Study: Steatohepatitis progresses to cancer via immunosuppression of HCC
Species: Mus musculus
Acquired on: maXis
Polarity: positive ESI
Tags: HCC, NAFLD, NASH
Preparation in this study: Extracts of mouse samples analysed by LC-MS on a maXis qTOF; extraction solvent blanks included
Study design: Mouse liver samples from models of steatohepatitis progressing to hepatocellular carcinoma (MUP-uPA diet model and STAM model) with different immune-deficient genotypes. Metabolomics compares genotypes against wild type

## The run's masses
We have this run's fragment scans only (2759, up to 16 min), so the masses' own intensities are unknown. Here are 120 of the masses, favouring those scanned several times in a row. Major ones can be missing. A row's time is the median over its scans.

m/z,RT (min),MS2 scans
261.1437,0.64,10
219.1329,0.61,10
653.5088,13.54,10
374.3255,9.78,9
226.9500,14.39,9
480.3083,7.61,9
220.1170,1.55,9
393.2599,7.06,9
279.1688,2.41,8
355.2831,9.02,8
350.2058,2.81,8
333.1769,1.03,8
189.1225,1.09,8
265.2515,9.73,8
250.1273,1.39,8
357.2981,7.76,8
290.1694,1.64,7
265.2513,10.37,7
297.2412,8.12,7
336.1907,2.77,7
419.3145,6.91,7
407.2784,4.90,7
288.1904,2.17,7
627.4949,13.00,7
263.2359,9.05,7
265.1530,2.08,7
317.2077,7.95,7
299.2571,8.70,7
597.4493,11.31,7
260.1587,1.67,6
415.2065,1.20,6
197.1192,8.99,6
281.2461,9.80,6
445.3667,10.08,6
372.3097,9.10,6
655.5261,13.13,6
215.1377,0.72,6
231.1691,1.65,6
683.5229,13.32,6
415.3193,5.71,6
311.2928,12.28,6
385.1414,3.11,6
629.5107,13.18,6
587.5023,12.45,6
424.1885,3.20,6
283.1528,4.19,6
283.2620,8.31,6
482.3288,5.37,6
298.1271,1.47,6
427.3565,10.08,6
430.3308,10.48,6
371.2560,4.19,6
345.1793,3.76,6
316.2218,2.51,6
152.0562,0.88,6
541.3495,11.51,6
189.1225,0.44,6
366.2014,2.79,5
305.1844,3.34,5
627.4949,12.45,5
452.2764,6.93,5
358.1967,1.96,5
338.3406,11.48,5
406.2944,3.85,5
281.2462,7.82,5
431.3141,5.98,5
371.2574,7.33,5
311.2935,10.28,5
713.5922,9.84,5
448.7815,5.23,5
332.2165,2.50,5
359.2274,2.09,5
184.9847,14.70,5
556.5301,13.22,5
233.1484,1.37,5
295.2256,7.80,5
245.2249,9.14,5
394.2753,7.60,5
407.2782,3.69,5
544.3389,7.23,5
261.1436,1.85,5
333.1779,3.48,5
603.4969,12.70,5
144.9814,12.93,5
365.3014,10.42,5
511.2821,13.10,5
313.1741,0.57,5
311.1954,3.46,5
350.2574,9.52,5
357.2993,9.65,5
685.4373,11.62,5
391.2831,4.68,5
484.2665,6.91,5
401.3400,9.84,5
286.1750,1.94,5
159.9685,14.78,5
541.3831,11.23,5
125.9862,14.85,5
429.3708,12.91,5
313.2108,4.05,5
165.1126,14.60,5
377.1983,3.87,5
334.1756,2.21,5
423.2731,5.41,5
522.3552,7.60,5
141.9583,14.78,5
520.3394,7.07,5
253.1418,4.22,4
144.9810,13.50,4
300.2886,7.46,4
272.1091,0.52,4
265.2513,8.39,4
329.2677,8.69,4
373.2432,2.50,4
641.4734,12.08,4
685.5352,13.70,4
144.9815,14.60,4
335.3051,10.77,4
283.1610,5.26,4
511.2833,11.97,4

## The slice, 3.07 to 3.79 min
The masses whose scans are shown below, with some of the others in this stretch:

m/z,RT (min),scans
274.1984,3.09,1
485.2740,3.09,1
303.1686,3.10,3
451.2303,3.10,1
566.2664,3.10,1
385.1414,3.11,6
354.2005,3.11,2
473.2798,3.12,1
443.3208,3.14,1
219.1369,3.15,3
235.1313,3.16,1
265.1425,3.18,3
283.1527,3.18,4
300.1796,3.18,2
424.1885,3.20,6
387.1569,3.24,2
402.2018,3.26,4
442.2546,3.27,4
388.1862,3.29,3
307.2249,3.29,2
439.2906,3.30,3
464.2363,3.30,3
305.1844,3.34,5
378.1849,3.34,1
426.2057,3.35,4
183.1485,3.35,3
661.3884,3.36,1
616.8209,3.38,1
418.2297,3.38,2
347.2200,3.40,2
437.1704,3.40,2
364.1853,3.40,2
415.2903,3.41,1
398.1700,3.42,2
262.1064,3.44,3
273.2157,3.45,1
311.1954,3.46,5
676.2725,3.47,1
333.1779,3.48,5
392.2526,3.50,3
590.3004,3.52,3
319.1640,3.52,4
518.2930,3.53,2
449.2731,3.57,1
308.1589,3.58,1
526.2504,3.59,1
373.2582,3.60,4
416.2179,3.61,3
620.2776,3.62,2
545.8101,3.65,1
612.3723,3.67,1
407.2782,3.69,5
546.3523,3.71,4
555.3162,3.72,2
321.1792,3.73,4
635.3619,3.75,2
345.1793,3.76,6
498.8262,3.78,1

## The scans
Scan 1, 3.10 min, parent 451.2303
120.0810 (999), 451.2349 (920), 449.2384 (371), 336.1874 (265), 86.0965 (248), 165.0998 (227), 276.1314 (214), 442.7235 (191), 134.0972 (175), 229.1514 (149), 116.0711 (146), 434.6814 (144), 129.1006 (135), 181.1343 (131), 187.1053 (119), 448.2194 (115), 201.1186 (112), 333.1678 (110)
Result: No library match. Formula: undetermined. Fragments with one fitting formula: 134.0972 C9H12N+, 120.0810 C8H10N+, 116.0711 C5H10NO2+, 86.0965 C5H12N+. Possible markers: 120.0810 (phenylalanine immonium), 86.0965 (leucine or isoleucine immonium).

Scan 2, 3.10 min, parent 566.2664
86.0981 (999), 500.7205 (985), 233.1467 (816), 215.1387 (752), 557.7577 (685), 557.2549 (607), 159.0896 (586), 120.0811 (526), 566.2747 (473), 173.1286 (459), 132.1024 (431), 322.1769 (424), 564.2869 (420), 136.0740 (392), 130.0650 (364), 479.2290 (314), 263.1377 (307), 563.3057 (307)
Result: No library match. Formula: undetermined. Fragments with one fitting formula: 130.0650 C9H8N+, 120.0811 C8H10N+. Possible markers: 130.0650 (indole methylene), 120.0811 (phenylalanine immonium).

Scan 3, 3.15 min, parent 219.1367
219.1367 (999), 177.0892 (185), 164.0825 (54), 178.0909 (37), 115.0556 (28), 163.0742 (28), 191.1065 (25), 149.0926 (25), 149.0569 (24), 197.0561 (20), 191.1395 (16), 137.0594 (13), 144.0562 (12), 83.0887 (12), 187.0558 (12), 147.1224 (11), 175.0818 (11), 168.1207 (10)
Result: The ion is C14H19O2+. (p = 0.92).
Assigned peaks: 137.0594 = C8H9O2+ loss of C6H10 | 163.0742 = C10H11O2+ loss of C4H8 | 177.0892 = C11H13O2+ loss of C3H6 | 191.1065 = C12H15O2+ loss of C2H4 | 219.1367 = precursor

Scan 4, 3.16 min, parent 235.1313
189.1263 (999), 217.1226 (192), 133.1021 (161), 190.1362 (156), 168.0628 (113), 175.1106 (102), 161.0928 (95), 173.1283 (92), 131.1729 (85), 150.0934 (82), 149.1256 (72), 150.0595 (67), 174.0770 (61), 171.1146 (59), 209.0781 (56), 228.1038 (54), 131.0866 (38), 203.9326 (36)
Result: The ion is C14H19O3+. (p = 0.98).
Assigned peaks: 133.1021 = C10H13+ loss of C4H6O3 | 175.1106 = C12H15O+ loss of C2H4O2 | 189.1263 = C13H17O+ loss of CH2O2 | 217.1226 = C14H17O2+ loss of H2O

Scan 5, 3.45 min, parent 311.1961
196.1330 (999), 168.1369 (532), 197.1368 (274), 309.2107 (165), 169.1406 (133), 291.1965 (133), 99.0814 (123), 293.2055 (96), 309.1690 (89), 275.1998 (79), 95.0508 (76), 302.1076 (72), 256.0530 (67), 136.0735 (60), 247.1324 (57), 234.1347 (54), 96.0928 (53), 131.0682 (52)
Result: Ion C16H27N2O4+, likely [M+H]+ of C16H26N2O4; structure open. (p = 0.72). Likely class: Carboxylic acids and derivatives.
Assigned peaks: 99.0814 = C6H11O+ | 168.1369 = C10H18NO+ loss of C6H9NO3 | 196.1330 = C11H18NO2+ loss of C5H9NO2 | 247.1324 = C15H19O3+

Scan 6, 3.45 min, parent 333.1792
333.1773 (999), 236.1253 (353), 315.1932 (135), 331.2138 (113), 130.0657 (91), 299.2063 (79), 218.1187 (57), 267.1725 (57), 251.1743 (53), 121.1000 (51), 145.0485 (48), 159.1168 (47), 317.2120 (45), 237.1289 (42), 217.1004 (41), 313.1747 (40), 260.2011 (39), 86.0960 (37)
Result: Appears at about the same time as scan 5, and the two masses fit one molecule, C16H26N2O4, as [M+H]+ there and [M+Na]+ here. The ion is then C16H26N2NaO4+.
Assigned peaks: 86.0960 = C5H12N+ | 121.1000 = C9H13+ | 130.0657 = C9H8N+ | 145.0485 = C6H9O4+ loss of C10H17N2Na | 159.1168 = C12H15+ loss of C4H11N2NaO4 | 218.1187 = C13H16NO2+ | 236.1253 = C11H19NNaO3+ loss of C5H7NO | 333.1773 = precursor

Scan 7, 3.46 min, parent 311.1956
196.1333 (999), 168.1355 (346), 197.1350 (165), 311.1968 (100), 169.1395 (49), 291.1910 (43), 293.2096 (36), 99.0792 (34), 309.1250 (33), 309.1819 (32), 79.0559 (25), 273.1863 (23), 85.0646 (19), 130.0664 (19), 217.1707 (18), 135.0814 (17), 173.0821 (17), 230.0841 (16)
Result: Ion C16H27N2O4+, likely [M+H]+ of C16H26N2O4; structure open. (p = 0.79). Likely class: Carboxylic acids and derivatives.
Assigned peaks: 196.1333 = C11H18NO2+ loss of C5H9NO2 | 311.1968 = precursor
Candidates for C16H26N2O4 [M+H]+, with the chance of each: CC(C)(C)CC(=O)N1CCCC1C(=O)N1CCC(C(=O)O)C1 13% | CCCCCC(=O)N1CCCC1C(=O)N1CCCC1C(=O)O (in silico) 6% | not listed 81%

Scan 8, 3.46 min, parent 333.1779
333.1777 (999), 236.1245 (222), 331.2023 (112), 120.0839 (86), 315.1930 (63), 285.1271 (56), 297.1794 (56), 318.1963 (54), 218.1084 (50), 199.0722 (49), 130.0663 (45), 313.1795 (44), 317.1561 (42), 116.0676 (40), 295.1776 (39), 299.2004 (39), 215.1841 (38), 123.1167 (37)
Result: Appears at about the same time as scan 5, and together they fit one molecule, C16H26N2O4, as [M+H]+ there and [M+Na]+ here. The ion is then C16H26N2NaO4+.

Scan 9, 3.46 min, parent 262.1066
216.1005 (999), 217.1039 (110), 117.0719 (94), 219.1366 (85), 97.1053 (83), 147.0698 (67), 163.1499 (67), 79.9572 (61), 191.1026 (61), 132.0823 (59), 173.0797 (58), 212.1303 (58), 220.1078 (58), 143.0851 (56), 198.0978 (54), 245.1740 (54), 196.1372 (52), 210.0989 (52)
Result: Ion C14H16NO4+, likely [M+H]+ of C14H15NO4; structure open. (p = 0.75).
Assigned peaks: 143.0851 = C11H11+ loss of C3H5NO4 | 173.0797 = C8H13O4+ loss of C6H3N | 216.1005 = C13H14NO2+ loss of CH2O2

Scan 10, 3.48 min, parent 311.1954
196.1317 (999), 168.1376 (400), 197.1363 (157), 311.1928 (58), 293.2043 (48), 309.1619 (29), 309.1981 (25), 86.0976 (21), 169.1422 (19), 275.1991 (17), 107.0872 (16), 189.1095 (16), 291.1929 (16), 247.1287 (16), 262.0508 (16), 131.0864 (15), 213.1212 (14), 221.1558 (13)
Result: Ion C16H27N2O4+, likely [M+H]+ of C16H26N2O4; structure open. (p = 0.81). Likely class: Carboxylic acids and derivatives.
Assigned peaks: 168.1376 = C10H18NO+ loss of C6H9NO3 | 196.1317 = C11H18NO2+ loss of C5H9NO2 | 311.1928 = precursor
Candidates for C16H26N2O4 [M+H]+, with the chance of each: CC(C)(C)CC(=O)N1CCCC1C(=O)N1CCC(C(=O)O)C1 13% | CCCCCC(=O)N1CCCC1C(=O)N1CCCC1C(=O)O (in silico) 6% | not listed 81%

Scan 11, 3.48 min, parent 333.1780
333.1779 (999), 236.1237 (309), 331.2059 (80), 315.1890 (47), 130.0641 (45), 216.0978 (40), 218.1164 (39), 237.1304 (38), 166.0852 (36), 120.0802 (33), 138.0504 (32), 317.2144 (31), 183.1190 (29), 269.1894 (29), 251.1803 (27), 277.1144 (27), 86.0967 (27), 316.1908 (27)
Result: Comes out with scan 5, and together they fit one molecule, C16H26N2O4, as [M+H]+ there and [M+Na]+ here. That would make the ion C16H26N2NaO4+.
Assigned peaks: 86.0967 = C5H12N+ | 120.0802 = C8H10N+ | 130.0641 = C9H8N+ | 166.0852 = C9H12NO2+ loss of C7H14NNaO2 | 216.0978 = C11H15NNaO2+ loss of C5H11NO2 | 236.1237 = C11H19NNaO3+ loss of C5H7NO | 277.1144 = C12H18N2NaO4+ loss of C4H8 | 333.1779 = precursor

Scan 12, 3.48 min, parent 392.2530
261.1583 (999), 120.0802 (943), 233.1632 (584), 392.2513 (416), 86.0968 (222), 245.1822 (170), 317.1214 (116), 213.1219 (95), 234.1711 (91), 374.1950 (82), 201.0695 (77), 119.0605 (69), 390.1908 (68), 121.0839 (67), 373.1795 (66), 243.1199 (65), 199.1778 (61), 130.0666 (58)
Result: [M+H]+ of C21H33N3O4; a weak lead is Phe-Leu-Leu, CC(C)CC(NC(=O)C(CC(C)C)NC(=O)C(N)Cc1ccccc1)C(=O)O or something close to it. (p = 0.52). Likely class: Polypeptides.
Assigned peaks: 86.0968 = C5H12N+ | 119.0605 = C7H7N2+ | 120.0802 = C8H10N+ | 201.0695 = C16H9+ | 213.1219 = C10H17N2O3+ loss of C11H17NO | 233.1632 = C14H21N2O+ loss of C7H13NO3 | 234.1711 = C11H24NO4+ loss of C10H10N2 | 261.1583 = C15H21N2O2+ loss of C6H13NO2 | 392.2513 = precursor
Candidates for C21H33N3O4 [M+H]+, with the chance of each: Phe-Leu-Leu, CC(C)CC(NC(=O)C(CC(C)C)NC(=O)C(N)Cc1ccccc1)C(=O)O 9% | Phe-Ile-Leu, CCC(C)C(NC(=O)C(N)Cc1ccccc1)C(=O)NC(CC(C)C)C(=O)O 3% | not listed 88%

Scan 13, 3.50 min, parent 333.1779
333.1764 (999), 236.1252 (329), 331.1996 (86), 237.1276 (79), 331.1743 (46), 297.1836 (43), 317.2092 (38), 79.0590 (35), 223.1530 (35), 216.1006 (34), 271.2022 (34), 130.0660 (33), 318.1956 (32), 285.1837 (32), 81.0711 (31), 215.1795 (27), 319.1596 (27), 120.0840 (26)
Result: Elutes with scan 5, and the two masses fit one molecule, C16H26N2O4, as [M+H]+ there and [M+Na]+ here. So this ion is probably C16H26N2NaO4+.
Assigned peaks: 81.0711 = C6H9+ | 130.0660 = C9H8N+ | 236.1252 = C11H19NNaO3+ loss of C5H7NO | 319.1596 = C15H24N2NaO4+ loss of CH2 | 333.1764 = precursor

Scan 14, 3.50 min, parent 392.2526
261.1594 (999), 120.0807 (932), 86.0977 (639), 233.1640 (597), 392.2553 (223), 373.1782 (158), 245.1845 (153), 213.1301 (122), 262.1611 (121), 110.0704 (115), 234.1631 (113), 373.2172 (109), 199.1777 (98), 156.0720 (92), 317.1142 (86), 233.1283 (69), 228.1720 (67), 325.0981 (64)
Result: [M+H]+ of C21H33N3O4; a weak lead is Phe-Leu-Leu, CC(C)CC(NC(=O)C(CC(C)C)NC(=O)C(N)Cc1ccccc1)C(=O)O or something close to it. (p = 0.52). Likely class: Polypeptides.
Assigned peaks: 86.0977 = C5H12N+ | 110.0704 = C5H8N3+ | 120.0807 = C8H10N+ | 233.1283 = C13H17N2O2+ loss of C8H17NO2 | 233.1640 = C14H21N2O+ loss of C7H13NO3 | 245.1845 = C12H25N2O3+ loss of C9H9NO | 261.1594 = C15H21N2O2+ loss of C6H13NO2 | 392.2553 = precursor
Candidates for C21H33N3O4 [M+H]+, with the chance of each: Phe-Leu-Leu, CC(C)CC(NC(=O)C(CC(C)C)NC(=O)C(N)Cc1ccccc1)C(=O)O 9% | Phe-Ile-Leu, CCC(C)C(NC(=O)C(N)Cc1ccccc1)C(=O)NC(CC(C)C)C(=O)O 3% | not listed 88%

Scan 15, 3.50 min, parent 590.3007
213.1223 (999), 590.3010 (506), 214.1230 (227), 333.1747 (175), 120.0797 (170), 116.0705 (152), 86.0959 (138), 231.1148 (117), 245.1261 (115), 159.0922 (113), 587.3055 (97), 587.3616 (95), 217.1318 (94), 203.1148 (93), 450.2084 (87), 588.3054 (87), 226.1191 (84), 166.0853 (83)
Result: Ion C29H44N5O6S+, likely [M+H]+ of C29H43N5O6S; structure open. (p = 0.90). Likely class: Polypeptides. This scan alone may not settle the call.
Assigned peaks: 86.0959 = C5H12N+ | 116.0705 = C5H10NO2+ | 120.0797 = C8H10N+ | 159.0922 = C10H11N2+ | 166.0853 = C9H12NO2+ | 213.1223 = C10H17N2O3+ | 226.1191 = C10H16N3O3+ | 590.3010 = precursor
Candidates for C29H43N5O6S [M+H]+, with the chance of each: CSCCC(NC(=O)C(N)C(C)C)C(=O)NC(Cc1ccccc1)C(=O)N1CCCC1C(=O)N1CCCC1C(=O)O (in silico) 16% | not listed 84%

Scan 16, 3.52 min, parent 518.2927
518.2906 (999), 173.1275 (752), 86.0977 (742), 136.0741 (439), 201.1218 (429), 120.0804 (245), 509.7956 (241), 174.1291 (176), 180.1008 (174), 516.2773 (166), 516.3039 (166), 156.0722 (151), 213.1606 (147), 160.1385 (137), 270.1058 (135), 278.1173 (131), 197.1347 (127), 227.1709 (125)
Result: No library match. Formula: undetermined. Fragments with one fitting formula: 120.0804 C8H10N+. Possible markers: 120.0804 (phenylalanine immonium).

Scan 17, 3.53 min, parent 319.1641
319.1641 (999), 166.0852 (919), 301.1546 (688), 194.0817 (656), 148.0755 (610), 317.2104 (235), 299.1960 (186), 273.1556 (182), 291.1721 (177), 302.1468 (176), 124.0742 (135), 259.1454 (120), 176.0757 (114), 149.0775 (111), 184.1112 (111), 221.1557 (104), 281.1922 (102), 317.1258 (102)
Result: Ion C17H23N2O4+, likely [M+H]+ of C17H22N2O4; structure open. (p = 0.80).
Assigned peaks: 124.0742 = C7H10NO+ loss of C10H13NO3 | 148.0755 = C9H10NO+ loss of C8H13NO3 | 166.0852 = C9H12NO2+ loss of C8H11NO2 | 184.1112 = C13H14N+ loss of C4H9NO4 | 194.0817 = C10H12NO3+ loss of C7H11NO | 259.1454 = C15H19N2O2+ loss of C2H4O2 | 291.1721 = C16H23N2O3+ loss of CO | 301.1546 = C17H21N2O3+ loss of H2O | 319.1641 = precursor
Candidates for C17H22N2O4 [M+H]+, with the chance of each: CCc1c(Cc2[nH]c(C(=O)O)c(C)c2CC)[nH]c(C(=O)O)c1C 14% | not listed 86%

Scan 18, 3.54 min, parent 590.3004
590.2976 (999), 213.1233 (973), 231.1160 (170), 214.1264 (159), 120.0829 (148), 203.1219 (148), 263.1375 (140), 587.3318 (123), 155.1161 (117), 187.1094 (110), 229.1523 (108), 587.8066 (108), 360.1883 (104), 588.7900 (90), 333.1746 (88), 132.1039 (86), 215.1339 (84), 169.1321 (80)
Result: Ion C29H44N5O6S+, likely [M+H]+ of C29H43N5O6S; structure open. (p = 0.92). Likely class: Polypeptides. This scan alone may not settle the call.
Assigned peaks: 120.0829 = C5H14NS+ | 169.1321 = C9H17N2O+ | 203.1219 = C9H19N2OS+ | 213.1233 = C10H17N2O3+ | 263.1375 = C14H19N2O3+ | 590.2976 = precursor
Candidates for C29H43N5O6S [M+H]+, with the chance of each: CSCCC(NC(=O)C(N)C(C)C)C(=O)NC(Cc1ccccc1)C(=O)N1CCCC1C(=O)N1CCCC1C(=O)O (in silico) 18% | not listed 82%

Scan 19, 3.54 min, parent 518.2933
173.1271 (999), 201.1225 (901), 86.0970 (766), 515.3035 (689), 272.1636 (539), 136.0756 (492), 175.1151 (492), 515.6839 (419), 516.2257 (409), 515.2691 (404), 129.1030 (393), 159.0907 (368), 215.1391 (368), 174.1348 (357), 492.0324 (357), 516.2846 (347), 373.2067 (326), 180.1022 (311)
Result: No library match. Formula: undetermined. Fragments with one fitting formula: 129.1030 C6H13N2O+, 86.0970 C5H12N+. Possible markers: 86.0970 (leucine or isoleucine immonium).

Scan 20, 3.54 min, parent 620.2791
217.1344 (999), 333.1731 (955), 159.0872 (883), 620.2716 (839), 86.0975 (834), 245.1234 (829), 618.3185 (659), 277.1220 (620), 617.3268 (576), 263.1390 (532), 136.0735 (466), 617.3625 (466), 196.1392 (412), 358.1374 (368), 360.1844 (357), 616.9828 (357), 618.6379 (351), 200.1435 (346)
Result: Best ion formula, uncertain: C29H42N5O8S+. This scan alone may not settle the call. (p = 0.73).
Assigned peaks: 86.0975 = C5H12N+ | 159.0872 = C5H11N4O2+ | 196.1392 = C5H18N5O3+ | 200.1435 = C14H18N+ | 245.1234 = C9H17N4O4+ | 263.1390 = C14H19N2O3+ | 620.2716 = precursor
Candidates for C29H41N5O8S [M+H]+, with the chance of each: CSCCC(NC(=O)C(N)CCC(=O)O)C(=O)N1CCCC1C(=O)NC(Cc1ccccc1)C(=O)N1CCCC1C(=O)O (in silico) 14% | not listed 86%

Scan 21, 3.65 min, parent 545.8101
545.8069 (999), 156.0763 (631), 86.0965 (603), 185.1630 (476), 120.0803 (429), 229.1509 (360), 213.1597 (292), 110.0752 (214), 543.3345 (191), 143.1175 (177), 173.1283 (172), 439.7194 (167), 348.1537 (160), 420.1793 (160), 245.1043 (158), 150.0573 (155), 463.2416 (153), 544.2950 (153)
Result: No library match. Formula: undetermined. Fragments with one fitting formula: 86.0965 C5H12N+. Possible markers: 86.0965 (leucine or isoleucine immonium).

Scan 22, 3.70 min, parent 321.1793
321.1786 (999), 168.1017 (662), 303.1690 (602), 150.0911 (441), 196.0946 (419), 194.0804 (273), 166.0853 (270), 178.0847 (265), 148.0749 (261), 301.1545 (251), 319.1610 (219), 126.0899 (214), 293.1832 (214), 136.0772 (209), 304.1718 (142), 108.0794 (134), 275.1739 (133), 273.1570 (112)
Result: Ion C17H25N2O4+, likely [M+H]+ of C17H24N2O4; structure open. (p = 0.95).
Assigned peaks: 108.0794 = C7H10N+ | 126.0899 = C7H12NO+ loss of C10H13NO3 | 148.0749 = C9H10NO+ loss of C8H15NO3 | 150.0911 = C9H12NO+ loss of C8H13NO3 | 166.0853 = C9H12NO2+ loss of C8H13NO2 | 168.1017 = C9H14NO2+ loss of C8H11NO2 | 178.0847 = C10H12NO2+ loss of C7H13NO2 | 194.0804 = C10H12NO3+ loss of C7H13NO | 196.0946 = C10H14NO3+ loss of C7H11NO | 273.1570 = C16H21N2O2+ loss of CH4O2 | 275.1739 = C16H23N2O2+ loss of CH2O2 | 293.1832 = C16H25N2O3+ loss of CO | 303.1690 = C17H23N2O3+ loss of H2O | 321.1786 = precursor

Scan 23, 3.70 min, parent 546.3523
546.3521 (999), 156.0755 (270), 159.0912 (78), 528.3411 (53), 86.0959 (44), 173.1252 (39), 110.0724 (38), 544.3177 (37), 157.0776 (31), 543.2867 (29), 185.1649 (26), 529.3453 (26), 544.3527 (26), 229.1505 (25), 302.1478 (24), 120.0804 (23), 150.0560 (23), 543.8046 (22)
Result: The ion is C30H48N3O6+. (p = 0.98). Likely class: Steroids and steroid derivatives.
Assigned peaks: 86.0959 = C5H12N+ | 120.0804 = C8H10N+ | 150.0560 = C8H8NO2+ | 156.0755 = C6H10N3O2+ | 159.0912 = C10H11N2+ | 185.1649 = C10H21N2O+ | 302.1478 = C16H20N3O3+ | 528.3411 = C30H46N3O5+ loss of H2O | 546.3521 = precursor

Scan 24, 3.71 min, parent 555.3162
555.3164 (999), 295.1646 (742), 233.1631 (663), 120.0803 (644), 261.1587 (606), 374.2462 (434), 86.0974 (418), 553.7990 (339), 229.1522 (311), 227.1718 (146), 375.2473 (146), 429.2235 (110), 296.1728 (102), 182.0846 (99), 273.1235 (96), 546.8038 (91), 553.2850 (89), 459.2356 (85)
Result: Ion C30H43N4O6+, likely [M+H]+ of C30H42N4O6; structure open. (p = 0.93).
Assigned peaks: 86.0974 = C5H12N+ | 120.0803 = C8H10N+ | 229.1522 = C11H21N2O3+ | 233.1631 = C14H21N2O+ | 261.1587 = C15H21N2O2+ | 273.1235 = C15H17N2O3+ | 295.1646 = C15H23N2O4+ | 429.2235 = C25H33O6+ loss of C5H10N4 | 459.2356 = C27H31N4O3+ | 555.3164 = precursor
Candidates for C30H42N4O6 [M+H]+, with the chance of each: CC(C)CC(NC(=O)C(N)Cc1ccccc1)C(=O)NC(CC(C)C)C(=O)NC(Cc1ccc(O)cc1)C(=O)O (in silico) 7% | CCC(C)C(NC(=O)C(N)Cc1ccccc1)C(=O)NC(CC(C)C)C(=O)NC(Cc1ccc(O)cc1)C(=O)O (in silico) 4% | not listed 89%

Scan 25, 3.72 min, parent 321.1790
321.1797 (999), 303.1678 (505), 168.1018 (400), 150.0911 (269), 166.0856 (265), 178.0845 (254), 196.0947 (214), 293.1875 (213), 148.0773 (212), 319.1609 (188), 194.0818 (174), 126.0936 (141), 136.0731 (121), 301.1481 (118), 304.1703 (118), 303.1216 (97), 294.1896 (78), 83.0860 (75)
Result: Ion C17H25N2O4+, likely [M+H]+ of C17H24N2O4; structure open. (p = 0.94).
Assigned peaks: 83.0860 = C6H11+ | 150.0911 = C9H12NO+ loss of C8H13NO3 | 166.0856 = C9H12NO2+ loss of C8H13NO2 | 168.1018 = C9H14NO2+ loss of C8H11NO2 | 178.0845 = C10H12NO2+ loss of C7H13NO2 | 194.0818 = C10H12NO3+ loss of C7H13NO | 196.0947 = C10H14NO3+ loss of C7H11NO | 293.1875 = C16H25N2O3+ loss of CO | 303.1678 = C17H23N2O3+ loss of H2O | 321.1797 = precursor

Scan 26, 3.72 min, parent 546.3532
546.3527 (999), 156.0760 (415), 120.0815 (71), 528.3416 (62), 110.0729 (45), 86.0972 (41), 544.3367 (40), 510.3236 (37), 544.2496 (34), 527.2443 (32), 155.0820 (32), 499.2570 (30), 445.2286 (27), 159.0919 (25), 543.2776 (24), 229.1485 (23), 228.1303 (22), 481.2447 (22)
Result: The ion is C30H48N3O6+. (p = 0.91).
Assigned peaks: 86.0972 = C5H12N+ | 120.0815 = C8H10N+ | 155.0820 = C7H11N2O2+ | 156.0760 = C6H10N3O2+ | 159.0919 = C10H11N2+ | 445.2286 = C24H33N2O6+ loss of C6H15N | 528.3416 = C30H46N3O5+ loss of H2O | 546.3527 = precursor
Candidates for C30H47N3O6 [M+H]+, with the chance of each: His-CA, CC(CCC(=O)NC(Cc1cnc[nH]1)C(=O)O)C1CCC2C3C(O)CC4CC(O)CCC4(C)C3CC(O)C12C 6% | His-bMCA, CC(CCC(=O)NC(Cc1cnc[nH]1)C(=O)O)C1CCC2C3C(O)C(O)C4CC(O)CCC4(C)C3CCC12C (in silico) 5% | CC(CCC(=O)NC(Cc1cnc[nH]1)C(=O)O)C1CCC2C3C(O)CC4C(O)C(O)CCC4(C)C3CCC12C (in silico) 3% | not listed 86%

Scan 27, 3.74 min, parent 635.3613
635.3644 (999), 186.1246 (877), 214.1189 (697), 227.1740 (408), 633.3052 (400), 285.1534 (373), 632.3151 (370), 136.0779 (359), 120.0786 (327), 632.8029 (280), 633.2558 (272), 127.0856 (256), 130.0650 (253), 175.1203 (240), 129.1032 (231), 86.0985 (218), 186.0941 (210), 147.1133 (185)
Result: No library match. Formula: undetermined. Fragments with one fitting formula: 130.0650 C9H8N+, 129.1032 C6H13N2O+. Possible markers: 130.0650 (indole methylene).

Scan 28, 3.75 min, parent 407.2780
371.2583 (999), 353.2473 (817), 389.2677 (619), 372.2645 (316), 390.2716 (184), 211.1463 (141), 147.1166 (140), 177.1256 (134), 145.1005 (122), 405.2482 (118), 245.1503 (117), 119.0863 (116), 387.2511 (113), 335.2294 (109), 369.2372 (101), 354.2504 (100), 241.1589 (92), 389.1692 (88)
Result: The ion is C24H39O5+. (p = 1.00). Likely class: Steroids and steroid derivatives.
Assigned peaks: 119.0863 = C9H11+ | 145.1005 = C11H13+ | 147.1166 = C11H15+ | 177.1256 = C12H17O+ | 211.1463 = C16H19+ | 353.2473 = C24H33O2+ loss of 3 H2O | 371.2583 = C24H35O3+ loss of 2 H2O | 389.2677 = C24H37O4+ loss of H2O

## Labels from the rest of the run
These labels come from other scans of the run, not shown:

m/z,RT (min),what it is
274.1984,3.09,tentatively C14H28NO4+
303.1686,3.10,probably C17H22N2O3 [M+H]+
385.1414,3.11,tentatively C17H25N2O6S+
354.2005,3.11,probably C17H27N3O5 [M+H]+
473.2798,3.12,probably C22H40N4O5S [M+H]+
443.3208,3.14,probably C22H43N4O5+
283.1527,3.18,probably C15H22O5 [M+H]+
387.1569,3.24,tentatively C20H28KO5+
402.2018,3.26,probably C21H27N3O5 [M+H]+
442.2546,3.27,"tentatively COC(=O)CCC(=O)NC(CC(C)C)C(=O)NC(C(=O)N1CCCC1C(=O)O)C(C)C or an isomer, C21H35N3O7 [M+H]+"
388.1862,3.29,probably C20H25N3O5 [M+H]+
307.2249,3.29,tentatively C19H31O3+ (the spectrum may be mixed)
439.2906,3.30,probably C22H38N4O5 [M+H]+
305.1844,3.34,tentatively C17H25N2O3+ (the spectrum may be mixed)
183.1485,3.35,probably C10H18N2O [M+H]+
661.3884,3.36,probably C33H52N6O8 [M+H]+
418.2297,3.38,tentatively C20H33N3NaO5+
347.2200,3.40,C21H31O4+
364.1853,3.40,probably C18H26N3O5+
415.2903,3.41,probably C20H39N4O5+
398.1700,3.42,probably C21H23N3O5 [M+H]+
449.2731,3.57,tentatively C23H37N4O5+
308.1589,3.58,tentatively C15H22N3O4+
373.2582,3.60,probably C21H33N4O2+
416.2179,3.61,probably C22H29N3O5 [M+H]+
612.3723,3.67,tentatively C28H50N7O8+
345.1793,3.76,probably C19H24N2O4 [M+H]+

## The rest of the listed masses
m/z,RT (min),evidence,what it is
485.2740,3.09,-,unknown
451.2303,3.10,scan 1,unknown
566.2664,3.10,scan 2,unknown
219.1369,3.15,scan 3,C14H19O2+
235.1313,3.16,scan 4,C14H19O3+
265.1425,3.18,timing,probably [M+H-H2O]+ of the molecule that gives 283.1527 (C15H22O5)
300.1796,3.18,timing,probably [M+NH4]+ of the molecule that gives 283.1527 (C15H22O5)
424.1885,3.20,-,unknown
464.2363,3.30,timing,probably [M+Na]+ of the molecule that gives 442.2546 (C21H35N3O7)
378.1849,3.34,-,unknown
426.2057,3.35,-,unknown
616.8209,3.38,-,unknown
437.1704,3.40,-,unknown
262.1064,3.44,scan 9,probably C14H15NO4 [M+H]+
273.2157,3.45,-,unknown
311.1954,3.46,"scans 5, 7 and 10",probably C16H26N2O4 [M+H]+
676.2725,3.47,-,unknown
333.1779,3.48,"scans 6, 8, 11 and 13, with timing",probably [M+Na]+ of the molecule that gives 311.1954 (C16H26N2O4)
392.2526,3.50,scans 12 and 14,"tentatively Phe-Leu-Leu or an isomer, C21H33N3O4 [M+H]+"
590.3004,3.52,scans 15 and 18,probably C29H43N5O6S [M+H]+
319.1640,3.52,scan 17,probably C17H22N2O4 [M+H]+
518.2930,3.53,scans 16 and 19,unknown
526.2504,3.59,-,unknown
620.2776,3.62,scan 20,tentatively C29H42N5O8S+
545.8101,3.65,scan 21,unknown
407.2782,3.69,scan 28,C24H39O5+
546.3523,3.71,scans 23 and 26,C30H48N3O6+
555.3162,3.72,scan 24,probably C30H42N4O6 [M+H]+
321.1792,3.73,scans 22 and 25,probably C17H24N2O4 [M+H]+
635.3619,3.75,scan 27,unknown
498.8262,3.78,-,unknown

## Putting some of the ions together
- At 3.18 min, 3 masses probably come from one molecule, C15H22O5: 283.1527 [M+H]+, 300.1796 [M+NH4]+ and 265.1425 [M+H-H2O]+.
- At 3.27 min, 2 masses probably come from one molecule, tentatively COC(=O)CCC(=O)NC(CC(C)C)C(=O)NC(C(=O)N1CCCC1C(=O)O)C(C)C or an isomer (C21H35N3O7): 442.2546 [M+H]+ and 464.2363 [M+Na]+.
- At 3.46 min, 2 masses probably come from one molecule, C16H26N2O4: 311.1954 [M+H]+ and 333.1779 [M+Na]+.